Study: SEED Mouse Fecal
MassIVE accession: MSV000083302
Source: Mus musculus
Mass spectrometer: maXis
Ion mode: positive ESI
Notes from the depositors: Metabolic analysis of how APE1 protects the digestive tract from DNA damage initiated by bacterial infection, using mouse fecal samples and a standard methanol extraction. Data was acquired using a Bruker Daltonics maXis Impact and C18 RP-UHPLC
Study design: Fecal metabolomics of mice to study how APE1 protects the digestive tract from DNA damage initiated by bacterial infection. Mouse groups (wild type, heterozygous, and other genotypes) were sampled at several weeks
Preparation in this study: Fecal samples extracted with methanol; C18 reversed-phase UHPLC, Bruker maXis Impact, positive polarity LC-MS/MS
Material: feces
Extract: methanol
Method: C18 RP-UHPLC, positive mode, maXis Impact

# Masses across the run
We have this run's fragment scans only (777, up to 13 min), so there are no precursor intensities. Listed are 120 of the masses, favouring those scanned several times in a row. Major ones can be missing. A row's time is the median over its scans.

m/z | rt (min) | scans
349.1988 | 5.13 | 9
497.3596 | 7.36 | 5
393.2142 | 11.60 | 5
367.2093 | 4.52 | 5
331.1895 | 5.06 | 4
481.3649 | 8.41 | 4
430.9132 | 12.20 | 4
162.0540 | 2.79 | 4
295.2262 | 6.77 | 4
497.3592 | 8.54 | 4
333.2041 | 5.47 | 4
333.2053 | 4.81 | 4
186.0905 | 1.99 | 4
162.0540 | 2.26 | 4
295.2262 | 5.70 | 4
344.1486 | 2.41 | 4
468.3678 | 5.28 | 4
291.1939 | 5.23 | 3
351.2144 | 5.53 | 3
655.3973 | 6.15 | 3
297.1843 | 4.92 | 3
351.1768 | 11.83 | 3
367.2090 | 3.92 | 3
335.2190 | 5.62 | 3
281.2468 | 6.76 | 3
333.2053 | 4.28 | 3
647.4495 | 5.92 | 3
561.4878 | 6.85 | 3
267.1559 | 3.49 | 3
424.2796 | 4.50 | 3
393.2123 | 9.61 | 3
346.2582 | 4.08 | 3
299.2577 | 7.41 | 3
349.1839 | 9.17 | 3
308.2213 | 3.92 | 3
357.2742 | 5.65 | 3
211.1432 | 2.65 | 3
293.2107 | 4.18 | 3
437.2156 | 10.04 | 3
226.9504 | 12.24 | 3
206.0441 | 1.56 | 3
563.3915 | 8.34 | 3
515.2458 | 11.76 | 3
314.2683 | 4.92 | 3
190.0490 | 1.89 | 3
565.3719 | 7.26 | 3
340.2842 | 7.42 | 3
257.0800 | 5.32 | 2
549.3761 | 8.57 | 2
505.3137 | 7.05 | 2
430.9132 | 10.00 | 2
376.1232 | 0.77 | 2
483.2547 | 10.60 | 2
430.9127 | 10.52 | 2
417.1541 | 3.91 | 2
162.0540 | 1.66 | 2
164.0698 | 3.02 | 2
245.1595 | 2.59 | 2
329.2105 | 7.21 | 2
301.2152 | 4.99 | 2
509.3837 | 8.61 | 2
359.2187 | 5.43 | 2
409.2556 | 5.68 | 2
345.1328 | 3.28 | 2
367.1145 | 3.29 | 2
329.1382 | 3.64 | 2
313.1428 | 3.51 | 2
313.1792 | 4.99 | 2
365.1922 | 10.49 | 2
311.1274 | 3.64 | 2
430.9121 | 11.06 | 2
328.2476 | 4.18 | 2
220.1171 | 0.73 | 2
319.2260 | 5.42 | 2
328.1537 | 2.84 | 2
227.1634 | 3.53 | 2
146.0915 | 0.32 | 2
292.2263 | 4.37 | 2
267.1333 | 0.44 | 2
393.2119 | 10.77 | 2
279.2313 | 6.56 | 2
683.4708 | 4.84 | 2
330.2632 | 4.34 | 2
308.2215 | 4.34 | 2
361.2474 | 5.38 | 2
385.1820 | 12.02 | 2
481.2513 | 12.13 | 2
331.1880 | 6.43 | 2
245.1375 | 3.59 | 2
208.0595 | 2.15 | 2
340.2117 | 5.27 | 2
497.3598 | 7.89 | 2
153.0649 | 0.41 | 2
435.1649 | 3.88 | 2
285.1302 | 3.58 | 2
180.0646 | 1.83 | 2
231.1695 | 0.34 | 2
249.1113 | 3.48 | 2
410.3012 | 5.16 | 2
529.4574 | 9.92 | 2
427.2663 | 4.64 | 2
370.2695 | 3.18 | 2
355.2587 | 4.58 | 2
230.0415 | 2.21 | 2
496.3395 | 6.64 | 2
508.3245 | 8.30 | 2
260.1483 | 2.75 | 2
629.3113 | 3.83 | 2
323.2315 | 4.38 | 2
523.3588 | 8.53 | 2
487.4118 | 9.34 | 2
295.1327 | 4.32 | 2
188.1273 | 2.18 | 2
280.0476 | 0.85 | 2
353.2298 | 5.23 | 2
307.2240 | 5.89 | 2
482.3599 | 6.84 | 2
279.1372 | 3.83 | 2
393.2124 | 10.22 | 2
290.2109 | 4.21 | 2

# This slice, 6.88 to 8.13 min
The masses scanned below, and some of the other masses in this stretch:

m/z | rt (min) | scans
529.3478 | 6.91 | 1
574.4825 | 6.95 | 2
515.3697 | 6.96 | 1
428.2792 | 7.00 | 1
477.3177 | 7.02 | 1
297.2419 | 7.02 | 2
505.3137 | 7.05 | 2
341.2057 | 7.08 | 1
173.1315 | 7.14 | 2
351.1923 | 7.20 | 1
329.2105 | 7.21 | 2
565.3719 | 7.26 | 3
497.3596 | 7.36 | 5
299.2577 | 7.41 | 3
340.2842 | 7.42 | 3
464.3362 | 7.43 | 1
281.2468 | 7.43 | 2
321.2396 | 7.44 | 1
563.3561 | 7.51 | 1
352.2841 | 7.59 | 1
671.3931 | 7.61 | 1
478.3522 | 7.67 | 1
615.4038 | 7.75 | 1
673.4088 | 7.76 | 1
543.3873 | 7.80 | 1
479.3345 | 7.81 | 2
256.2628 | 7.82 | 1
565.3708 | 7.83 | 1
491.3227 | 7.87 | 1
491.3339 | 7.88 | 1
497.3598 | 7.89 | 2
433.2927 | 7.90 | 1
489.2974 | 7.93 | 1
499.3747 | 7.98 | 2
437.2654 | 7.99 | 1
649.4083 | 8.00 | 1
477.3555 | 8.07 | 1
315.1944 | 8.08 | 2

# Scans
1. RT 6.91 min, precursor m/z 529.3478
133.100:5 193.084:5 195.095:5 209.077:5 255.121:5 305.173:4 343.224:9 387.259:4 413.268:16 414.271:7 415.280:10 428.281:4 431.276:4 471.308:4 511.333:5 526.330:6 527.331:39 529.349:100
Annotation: Tentative composition C30H50NaO6+.

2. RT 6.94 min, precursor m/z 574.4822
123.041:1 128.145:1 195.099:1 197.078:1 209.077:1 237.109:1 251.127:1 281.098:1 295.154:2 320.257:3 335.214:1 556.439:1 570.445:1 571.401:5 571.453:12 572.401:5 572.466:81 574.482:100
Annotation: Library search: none. Candidate ion formulas, none certain: C36H64NO4+ 0.67.

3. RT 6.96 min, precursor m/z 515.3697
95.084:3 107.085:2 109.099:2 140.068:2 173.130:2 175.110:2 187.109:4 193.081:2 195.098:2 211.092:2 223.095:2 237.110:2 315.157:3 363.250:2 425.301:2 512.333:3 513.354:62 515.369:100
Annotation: Tentative composition C30H52NaO5+.

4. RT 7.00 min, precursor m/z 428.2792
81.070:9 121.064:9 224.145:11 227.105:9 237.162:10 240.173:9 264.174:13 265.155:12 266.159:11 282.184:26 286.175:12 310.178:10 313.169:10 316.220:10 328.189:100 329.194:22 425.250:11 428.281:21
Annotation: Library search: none. Formula: undetermined. Small ions: 121.064 C8H9O+, 81.070 C6H9+.

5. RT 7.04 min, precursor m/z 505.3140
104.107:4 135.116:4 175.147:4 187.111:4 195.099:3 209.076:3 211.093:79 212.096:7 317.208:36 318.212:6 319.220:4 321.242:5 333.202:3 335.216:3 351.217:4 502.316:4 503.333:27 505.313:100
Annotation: Tentative composition C27H46NaO7+.
Assigned peaks: 505.313 = precursor | 333.202 = C18H30NaO4+ (loss of C9H16O3) | 321.242 = C20H33O3+ (loss of C7H13NaO4) | 211.093 = C9H16NaO4+ | 187.111 = C13H15O+ | 175.147 = C13H19+ | 135.116 = C10H15+

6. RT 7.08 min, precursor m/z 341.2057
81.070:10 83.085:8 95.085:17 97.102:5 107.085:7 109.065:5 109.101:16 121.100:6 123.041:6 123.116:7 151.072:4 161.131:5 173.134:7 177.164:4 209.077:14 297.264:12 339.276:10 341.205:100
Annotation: [M+H]+ of C17H28N2O5; a weak lead is Perindoprilat, CCCC(NC(C)C(=O)N1C(C(=O)O)CC2CCCCC21)C(=O)O or something close to it. This spectrum alone may not be enough to confirm it.
Assigned peaks: 341.205 = precursor | 161.131 = C12H17+ (loss of C5H12N2O5) | 123.116 = C9H15+ | 121.100 = C9H13+ | 109.101 = C8H13+ | 109.065 = C7H9O+ | 107.085 = C8H11+ | 97.102 = C7H13+ | 95.085 = C7H11+ | 83.085 = C6H11+

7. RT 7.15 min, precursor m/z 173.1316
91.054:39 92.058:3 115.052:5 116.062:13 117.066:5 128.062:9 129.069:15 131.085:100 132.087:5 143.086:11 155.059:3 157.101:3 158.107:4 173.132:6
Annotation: The ion is C13H17+. May be an in-source fragment.
Assigned peaks: 173.132 = precursor | 143.086 = C11H11+ (loss of C2H6) | 131.085 = C10H11+ (loss of C3H6) | 129.069 = C10H9+ (loss of C3H8) | 116.062 = C9H8+• | 91.054 = C7H7+ (loss of C6H10)

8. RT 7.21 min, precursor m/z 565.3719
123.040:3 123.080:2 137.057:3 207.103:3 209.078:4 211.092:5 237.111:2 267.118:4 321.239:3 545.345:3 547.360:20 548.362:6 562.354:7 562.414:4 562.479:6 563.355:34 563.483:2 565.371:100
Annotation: Tentative composition C32H53O8+.

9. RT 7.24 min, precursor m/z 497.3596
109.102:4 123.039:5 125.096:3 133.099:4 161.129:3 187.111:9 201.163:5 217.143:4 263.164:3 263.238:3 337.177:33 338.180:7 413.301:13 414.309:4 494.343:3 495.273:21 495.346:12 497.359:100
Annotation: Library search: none. Formula: undetermined. Small ions: 125.096 C8H13O+.

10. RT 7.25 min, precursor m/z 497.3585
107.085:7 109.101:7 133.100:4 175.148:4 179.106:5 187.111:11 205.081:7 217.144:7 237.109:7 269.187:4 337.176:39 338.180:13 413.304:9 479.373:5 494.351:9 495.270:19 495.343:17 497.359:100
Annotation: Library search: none. Formula: undetermined. Small ions: 109.101 C8H13+, 107.085 C8H11+.

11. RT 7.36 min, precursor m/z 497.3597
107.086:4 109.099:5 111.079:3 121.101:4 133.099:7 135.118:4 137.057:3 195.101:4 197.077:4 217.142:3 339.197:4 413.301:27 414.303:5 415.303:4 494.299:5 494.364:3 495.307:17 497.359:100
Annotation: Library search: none. Formula: undetermined. Small ions: 121.101 C9H13+.

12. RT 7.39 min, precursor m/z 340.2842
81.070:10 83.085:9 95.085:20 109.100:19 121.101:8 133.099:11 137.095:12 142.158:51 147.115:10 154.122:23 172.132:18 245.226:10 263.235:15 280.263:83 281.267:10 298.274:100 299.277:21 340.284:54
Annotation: C20H38NO3+; most likely C20H37NO3 as [M+H]+. No structure assigned.
Assigned peaks: 340.284 = precursor | 280.263 = C18H34NO+ (loss of C2H4O2) | 263.235 = C18H31O+ (loss of C2H7NO2) | 245.226 = C18H29+ | 172.132 = C9H18NO2+ (loss of C11H20O) | 154.122 = C9H16NO+ (loss of C11H22O2) | 147.115 = C11H15+ | 142.158 = C9H20N+ (loss of C11H18O3) | 137.095 = C9H13O+ | 121.101 = C9H13+ | 109.100 = C8H13+ | 95.085 = C7H11+ | 83.085 = C6H11+ | 81.070 = C6H9+

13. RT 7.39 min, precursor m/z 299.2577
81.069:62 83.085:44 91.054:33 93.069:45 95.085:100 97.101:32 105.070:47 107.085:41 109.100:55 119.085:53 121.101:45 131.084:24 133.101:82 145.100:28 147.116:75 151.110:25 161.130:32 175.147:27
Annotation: Tentatively the lipid FA 18:1;O (C18H34O3, [M+H]+).
Assigned peaks: 151.110 = C10H15O+ | 147.116 = C11H15+ | 145.100 = C11H13+ | 131.084 = C10H11+ | 121.101 = C9H13+ | 119.085 = C9H11+ | 109.100 = C8H13+ (loss of C10H22O3) | 107.085 = C8H11+ | 105.070 = C8H9+ | 97.101 = C7H13+ | 95.085 = C7H11+ | 93.069 = C7H9+ | 91.054 = C7H7+ | 83.085 = C6H11+ | 81.069 = C6H9+

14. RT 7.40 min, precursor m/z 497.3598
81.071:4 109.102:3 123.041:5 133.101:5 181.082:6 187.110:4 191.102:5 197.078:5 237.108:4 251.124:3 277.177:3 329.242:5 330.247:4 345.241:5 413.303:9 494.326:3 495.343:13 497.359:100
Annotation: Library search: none. Candidate ion formulas, none certain: C30H50NaO4+ 0.13.

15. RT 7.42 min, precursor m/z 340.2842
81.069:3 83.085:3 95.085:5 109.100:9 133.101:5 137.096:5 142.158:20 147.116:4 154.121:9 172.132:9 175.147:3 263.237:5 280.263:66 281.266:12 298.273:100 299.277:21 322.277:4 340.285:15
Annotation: C20H38NO3+; most likely C20H37NO3 as [M+H]+. No structure assigned. Likely class: Fatty Acyls.
Assigned peaks: 340.285 = precursor | 298.273 = C18H36NO2+ (loss of C2H2O) | 280.263 = C18H34NO+ (loss of C2H4O2) | 172.132 = C9H18NO2+ (loss of C11H20O) | 154.121 = C9H16NO+ (loss of C11H22O2) | 142.158 = C9H20N+ (loss of C11H18O3) | 137.096 = C9H13O+ | 109.100 = C8H13+ | 95.085 = C7H11+

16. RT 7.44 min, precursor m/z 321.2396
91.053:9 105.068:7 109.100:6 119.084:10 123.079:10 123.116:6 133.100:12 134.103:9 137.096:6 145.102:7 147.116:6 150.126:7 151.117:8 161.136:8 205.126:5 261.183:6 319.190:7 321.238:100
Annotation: Appears at about the same time as scan 13, and together they fit one molecule, C18H34O3, as [M+H]+ there and [M+Na]+ here. So this ion is probably C18H34NaO3+.

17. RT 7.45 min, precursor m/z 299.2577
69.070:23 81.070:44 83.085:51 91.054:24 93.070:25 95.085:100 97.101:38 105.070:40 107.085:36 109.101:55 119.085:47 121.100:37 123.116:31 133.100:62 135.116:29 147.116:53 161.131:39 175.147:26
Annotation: Tentatively the lipid FA 18:1;O (C18H34O3, [M+H]+).
Assigned peaks: 161.131 = C12H17+ | 147.116 = C11H15+ | 135.116 = C10H15+ | 123.116 = C9H15+ (loss of C9H20O3) | 121.100 = C9H13+ | 119.085 = C9H11+ | 109.101 = C8H13+ (loss of C10H22O3) | 107.085 = C8H11+ | 105.070 = C8H9+ | 97.101 = C7H13+ | 95.085 = C7H11+ | 93.070 = C7H9+ | 91.054 = C7H7+ | 83.085 = C6H11+ | 81.070 = C6H9+ | 69.070 = C5H9+

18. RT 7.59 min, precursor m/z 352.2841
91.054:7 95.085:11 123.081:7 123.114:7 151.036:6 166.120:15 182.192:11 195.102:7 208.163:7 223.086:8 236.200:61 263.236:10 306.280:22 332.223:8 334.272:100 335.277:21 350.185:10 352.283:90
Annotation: The ion is C21H38NO3+.
Assigned peaks: 352.283 = precursor | 334.272 = C21H36NO2+ (loss of H2O) | 263.236 = C18H31O+ (loss of C3H7NO2) | 236.200 = C15H26NO+ (loss of C6H12O2) | 123.081 = C8H11O+ | 95.085 = C7H11+ | 91.054 = C7H7+

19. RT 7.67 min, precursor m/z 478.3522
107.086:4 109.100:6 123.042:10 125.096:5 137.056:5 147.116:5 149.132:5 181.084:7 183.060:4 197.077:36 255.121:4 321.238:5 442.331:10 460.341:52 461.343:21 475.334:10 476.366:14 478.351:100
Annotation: Tentative composition C28H48NO5+.

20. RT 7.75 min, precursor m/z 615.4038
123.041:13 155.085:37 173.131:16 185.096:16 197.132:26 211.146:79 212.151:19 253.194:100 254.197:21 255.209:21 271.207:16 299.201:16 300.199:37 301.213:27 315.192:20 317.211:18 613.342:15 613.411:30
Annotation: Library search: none. Formula: undetermined. Small ions: 173.131 C13H17+, 155.085 C12H11+.

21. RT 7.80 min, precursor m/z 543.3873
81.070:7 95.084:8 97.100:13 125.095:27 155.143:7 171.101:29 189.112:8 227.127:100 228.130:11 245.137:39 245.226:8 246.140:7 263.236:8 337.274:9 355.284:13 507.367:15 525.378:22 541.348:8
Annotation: C30H55O8+; most likely C30H54O8 as [M+H]+. No structure assigned.
Assigned peaks: 507.367 = C30H51O6+ (loss of 2 H2O) | 355.284 = C21H39O4+ (loss of C9H16O4) | 263.236 = C18H31O+ | 245.226 = C18H29+ | 245.137 = C12H21O5+ | 227.127 = C12H19O4+ | 189.112 = C9H17O4+ | 171.101 = C9H15O3+ | 155.143 = C10H19O+ | 125.095 = C8H13O+ | 97.100 = C7H13+ | 81.070 = C6H9+

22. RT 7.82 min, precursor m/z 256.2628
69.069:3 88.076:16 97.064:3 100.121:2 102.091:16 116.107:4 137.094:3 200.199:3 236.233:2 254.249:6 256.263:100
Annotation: C16H34NO+; most likely C16H33NO as [M+H]+. No structure assigned.
Assigned peaks: 256.263 = precursor | 200.199 = C12H26NO+ (loss of C4H8) | 116.107 = C6H14NO+ (loss of C10H20) | 102.091 = C5H12NO+ (loss of C11H22) | 97.064 = C6H9O+ | 88.076 = C4H10NO+ (loss of C12H24) | 69.069 = C5H9+ (loss of C11H25NO)

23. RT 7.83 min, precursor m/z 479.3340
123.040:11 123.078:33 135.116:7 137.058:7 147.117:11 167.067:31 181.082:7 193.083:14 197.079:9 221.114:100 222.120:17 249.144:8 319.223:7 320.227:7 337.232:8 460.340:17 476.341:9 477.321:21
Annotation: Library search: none. Formula: undetermined. Small ions: 147.117 C11H15+, 135.116 C10H15+.

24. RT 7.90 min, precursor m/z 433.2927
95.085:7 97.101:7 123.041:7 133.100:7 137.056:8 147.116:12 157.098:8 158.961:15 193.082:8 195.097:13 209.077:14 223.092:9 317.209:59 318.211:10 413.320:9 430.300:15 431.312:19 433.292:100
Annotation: Tentative composition C26H41O5+.

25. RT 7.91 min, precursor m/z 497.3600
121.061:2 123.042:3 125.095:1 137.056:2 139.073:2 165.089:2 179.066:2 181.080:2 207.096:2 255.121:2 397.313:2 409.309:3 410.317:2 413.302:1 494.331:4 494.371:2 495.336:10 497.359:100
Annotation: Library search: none. Formula: undetermined.

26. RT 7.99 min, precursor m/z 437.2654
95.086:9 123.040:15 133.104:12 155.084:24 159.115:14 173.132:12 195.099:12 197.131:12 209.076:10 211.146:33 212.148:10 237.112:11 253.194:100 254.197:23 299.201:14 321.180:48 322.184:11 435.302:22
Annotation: Tentative composition C26H38NaO4+.
Assigned peaks: 321.180 = C20H26NaO2+ (loss of C6H12O2) | 253.194 = C19H25+ (loss of C7H13NaO4) | 197.131 = C15H17+ | 195.099 = C9H16NaO3+ | 173.132 = C13H17+ | 155.084 = C12H11+ | 123.040 = C5H8NaO2+
Ranked candidates for C26H38O4 [M+Na]+: gestonorone caproate, CCCCCC(=O)OC1(C(C)=O)CCC2C3CCC4=CC(=O)CCC4C3CCC21C 0.36 | not listed 0.64

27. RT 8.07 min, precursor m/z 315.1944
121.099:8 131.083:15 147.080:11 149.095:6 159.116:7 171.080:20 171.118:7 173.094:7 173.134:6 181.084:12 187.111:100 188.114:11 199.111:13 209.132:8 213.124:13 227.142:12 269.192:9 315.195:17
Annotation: Tentatively CC(C)c1ccc2c(c1)C(=O)CC1C(C)(C(=O)O)CCCC21C (C20H26O3, [M+H]+). Likely class: Prenol lipids.
Assigned peaks: 315.195 = precursor | 227.142 = C16H19O+ (loss of C4H8O2) | 209.132 = C16H17+ (loss of C4H10O3) | 199.111 = C14H15O+ (loss of C6H12O2) | 187.111 = C13H15O+ (loss of C7H12O2) | 181.084 = C10H13O3+ (loss of C10H14) | 171.080 = C12H11O+ (loss of C8H16O2) | 159.116 = C12H15+ (loss of C8H12O3) | 149.095 = C10H13O+ (loss of C10H14O2) | 147.080 = C10H11O+ (loss of C10H16O2)
Ranked candidates for C20H26O3 [M+H]+: CC(C)c1ccc2c(c1)C(=O)CC1C(C)(C(=O)O)CCCC21C 0.65 | CC(C)c1ccc2c(c1)C(=O)CC1C(C)(C)CCCC21C(=O)O 0.06 | CC(C)c1ccc2c(c1)C(=O)CC1C(C)(OC=O)CCCC21C 0.05 | CC(C)c1ccc2c(c1)CC(=O)C1C(C)(C(=O)O)CCCC21C 0.04 | CC(C)c1ccc2c(c1)C(=O)CC1(C)C(C(=O)O)CCCC21C 0.04 | not listed 0.16

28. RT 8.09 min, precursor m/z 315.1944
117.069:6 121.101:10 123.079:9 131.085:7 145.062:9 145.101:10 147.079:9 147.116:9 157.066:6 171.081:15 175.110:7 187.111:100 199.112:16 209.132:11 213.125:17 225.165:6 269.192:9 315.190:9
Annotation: Tentatively CC(C)c1ccc2c(c1)C(=O)CC1C(C)(C(=O)O)CCCC21C (C20H26O3, [M+H]+). Likely class: Prenol lipids.
Assigned peaks: 315.190 = precursor | 209.132 = C16H17+ (loss of C4H10O3) | 187.111 = C13H15O+ (loss of C7H12O2) | 175.110 = C12H15O+ (loss of C8H12O2) | 147.116 = C11H15+ (loss of C9H12O3) | 147.079 = C10H11O+ (loss of C10H16O2) | 145.101 = C11H13+ (loss of C9H14O3) | 131.085 = C10H11+ (loss of C10H16O3) | 123.079 = C8H11O+ (loss of C12H16O2) | 121.101 = C9H13+ (loss of C11H14O3) | 117.069 = C9H9+ (loss of C11H18O3)
Ranked candidates for C20H26O3 [M+H]+: CC(C)c1ccc2c(c1)C(=O)CC1C(C)(C(=O)O)CCCC21C 0.64 | CC(C)c1ccc2c(c1)C(=O)CC1C(C)(C)CCCC21C(=O)O 0.06 | CC(C)c1ccc2c(c1)C(=O)CC1C(C)(OC=O)CCCC21C 0.05 | CC(C)c1ccc2c(c1)CC(=O)C1C(C)(C(=O)O)CCCC21C 0.04 | CC(C)c1ccc2c(c1)C(=O)CC1(C)C(C(=O)O)CCCC21C 0.04 | not listed 0.17

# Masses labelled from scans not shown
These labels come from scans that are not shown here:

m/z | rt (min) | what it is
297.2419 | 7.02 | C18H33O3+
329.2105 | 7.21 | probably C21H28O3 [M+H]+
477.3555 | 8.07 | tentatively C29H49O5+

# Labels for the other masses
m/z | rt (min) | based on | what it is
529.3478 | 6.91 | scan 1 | tentatively C30H50NaO6+
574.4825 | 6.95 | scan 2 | unassigned
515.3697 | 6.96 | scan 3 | tentatively C30H52NaO5+
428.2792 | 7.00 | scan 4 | unassigned
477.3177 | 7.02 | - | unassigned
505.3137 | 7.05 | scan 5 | tentatively C27H46NaO7+
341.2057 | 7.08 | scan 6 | tentatively Perindoprilat or an isomer, C17H28N2O5 [M+H]+
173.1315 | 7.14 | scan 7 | C13H17+
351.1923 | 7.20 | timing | probably [M+Na]+ of the molecule that gives 329.2105 (C21H28O3)
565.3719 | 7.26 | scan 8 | tentatively C32H53O8+
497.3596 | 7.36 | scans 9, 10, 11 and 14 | unassigned
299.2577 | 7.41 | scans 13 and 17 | tentatively FA 18:1;O, C18H34O3 [M+H]+
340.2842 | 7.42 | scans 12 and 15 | probably C20H37NO3 [M+H]+
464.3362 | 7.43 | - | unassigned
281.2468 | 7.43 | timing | probably [M+H-H2O]+ of the molecule that gives 299.2577 (tentatively FA 18:1;O)
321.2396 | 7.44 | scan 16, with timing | probably [M+Na]+ of the molecule that gives 299.2577 (tentatively FA 18:1;O)
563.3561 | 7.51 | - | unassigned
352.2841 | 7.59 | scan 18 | C21H38NO3+
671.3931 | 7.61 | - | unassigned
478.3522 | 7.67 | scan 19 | tentatively C28H48NO5+
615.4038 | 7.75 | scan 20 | unassigned
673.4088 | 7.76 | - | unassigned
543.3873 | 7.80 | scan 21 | probably C30H54O8 [M+H]+
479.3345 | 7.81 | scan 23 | unassigned
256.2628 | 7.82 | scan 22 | probably C16H33NO [M+H]+
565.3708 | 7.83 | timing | probably [M+Na]+ of the molecule that gives 543.3873 (C30H54O8)
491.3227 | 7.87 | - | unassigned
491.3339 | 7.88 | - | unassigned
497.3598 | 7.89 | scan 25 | unassigned
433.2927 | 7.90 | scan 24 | tentatively C26H41O5+
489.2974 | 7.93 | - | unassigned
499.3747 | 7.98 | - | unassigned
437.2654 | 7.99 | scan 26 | tentatively C26H38NaO4+
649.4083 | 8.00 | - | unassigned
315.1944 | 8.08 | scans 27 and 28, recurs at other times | tentatively CC(C)c1ccc2c(c1)C(=O)CC1C(C)(C(=O)O)CCCC21C, C20H26O3 [M+H]+ (perhaps background, or a peak's tail)

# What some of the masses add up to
- At 7.21 min, 2 masses probably come from one molecule, C21H28O3: 329.2105 [M+H]+ and 351.1923 [M+Na]+.
- At 7.41 min, 3 masses probably come from one molecule, tentatively FA 18:1;O (C18H34O3): 299.2577 [M+H]+, 321.2396 [M+Na]+ and 281.2468 [M+H-H2O]+.
- At 7.80 min, 2 masses probably come from one molecule, C30H54O8: 543.3873 [M+H]+ and 565.3708 [M+Na]+.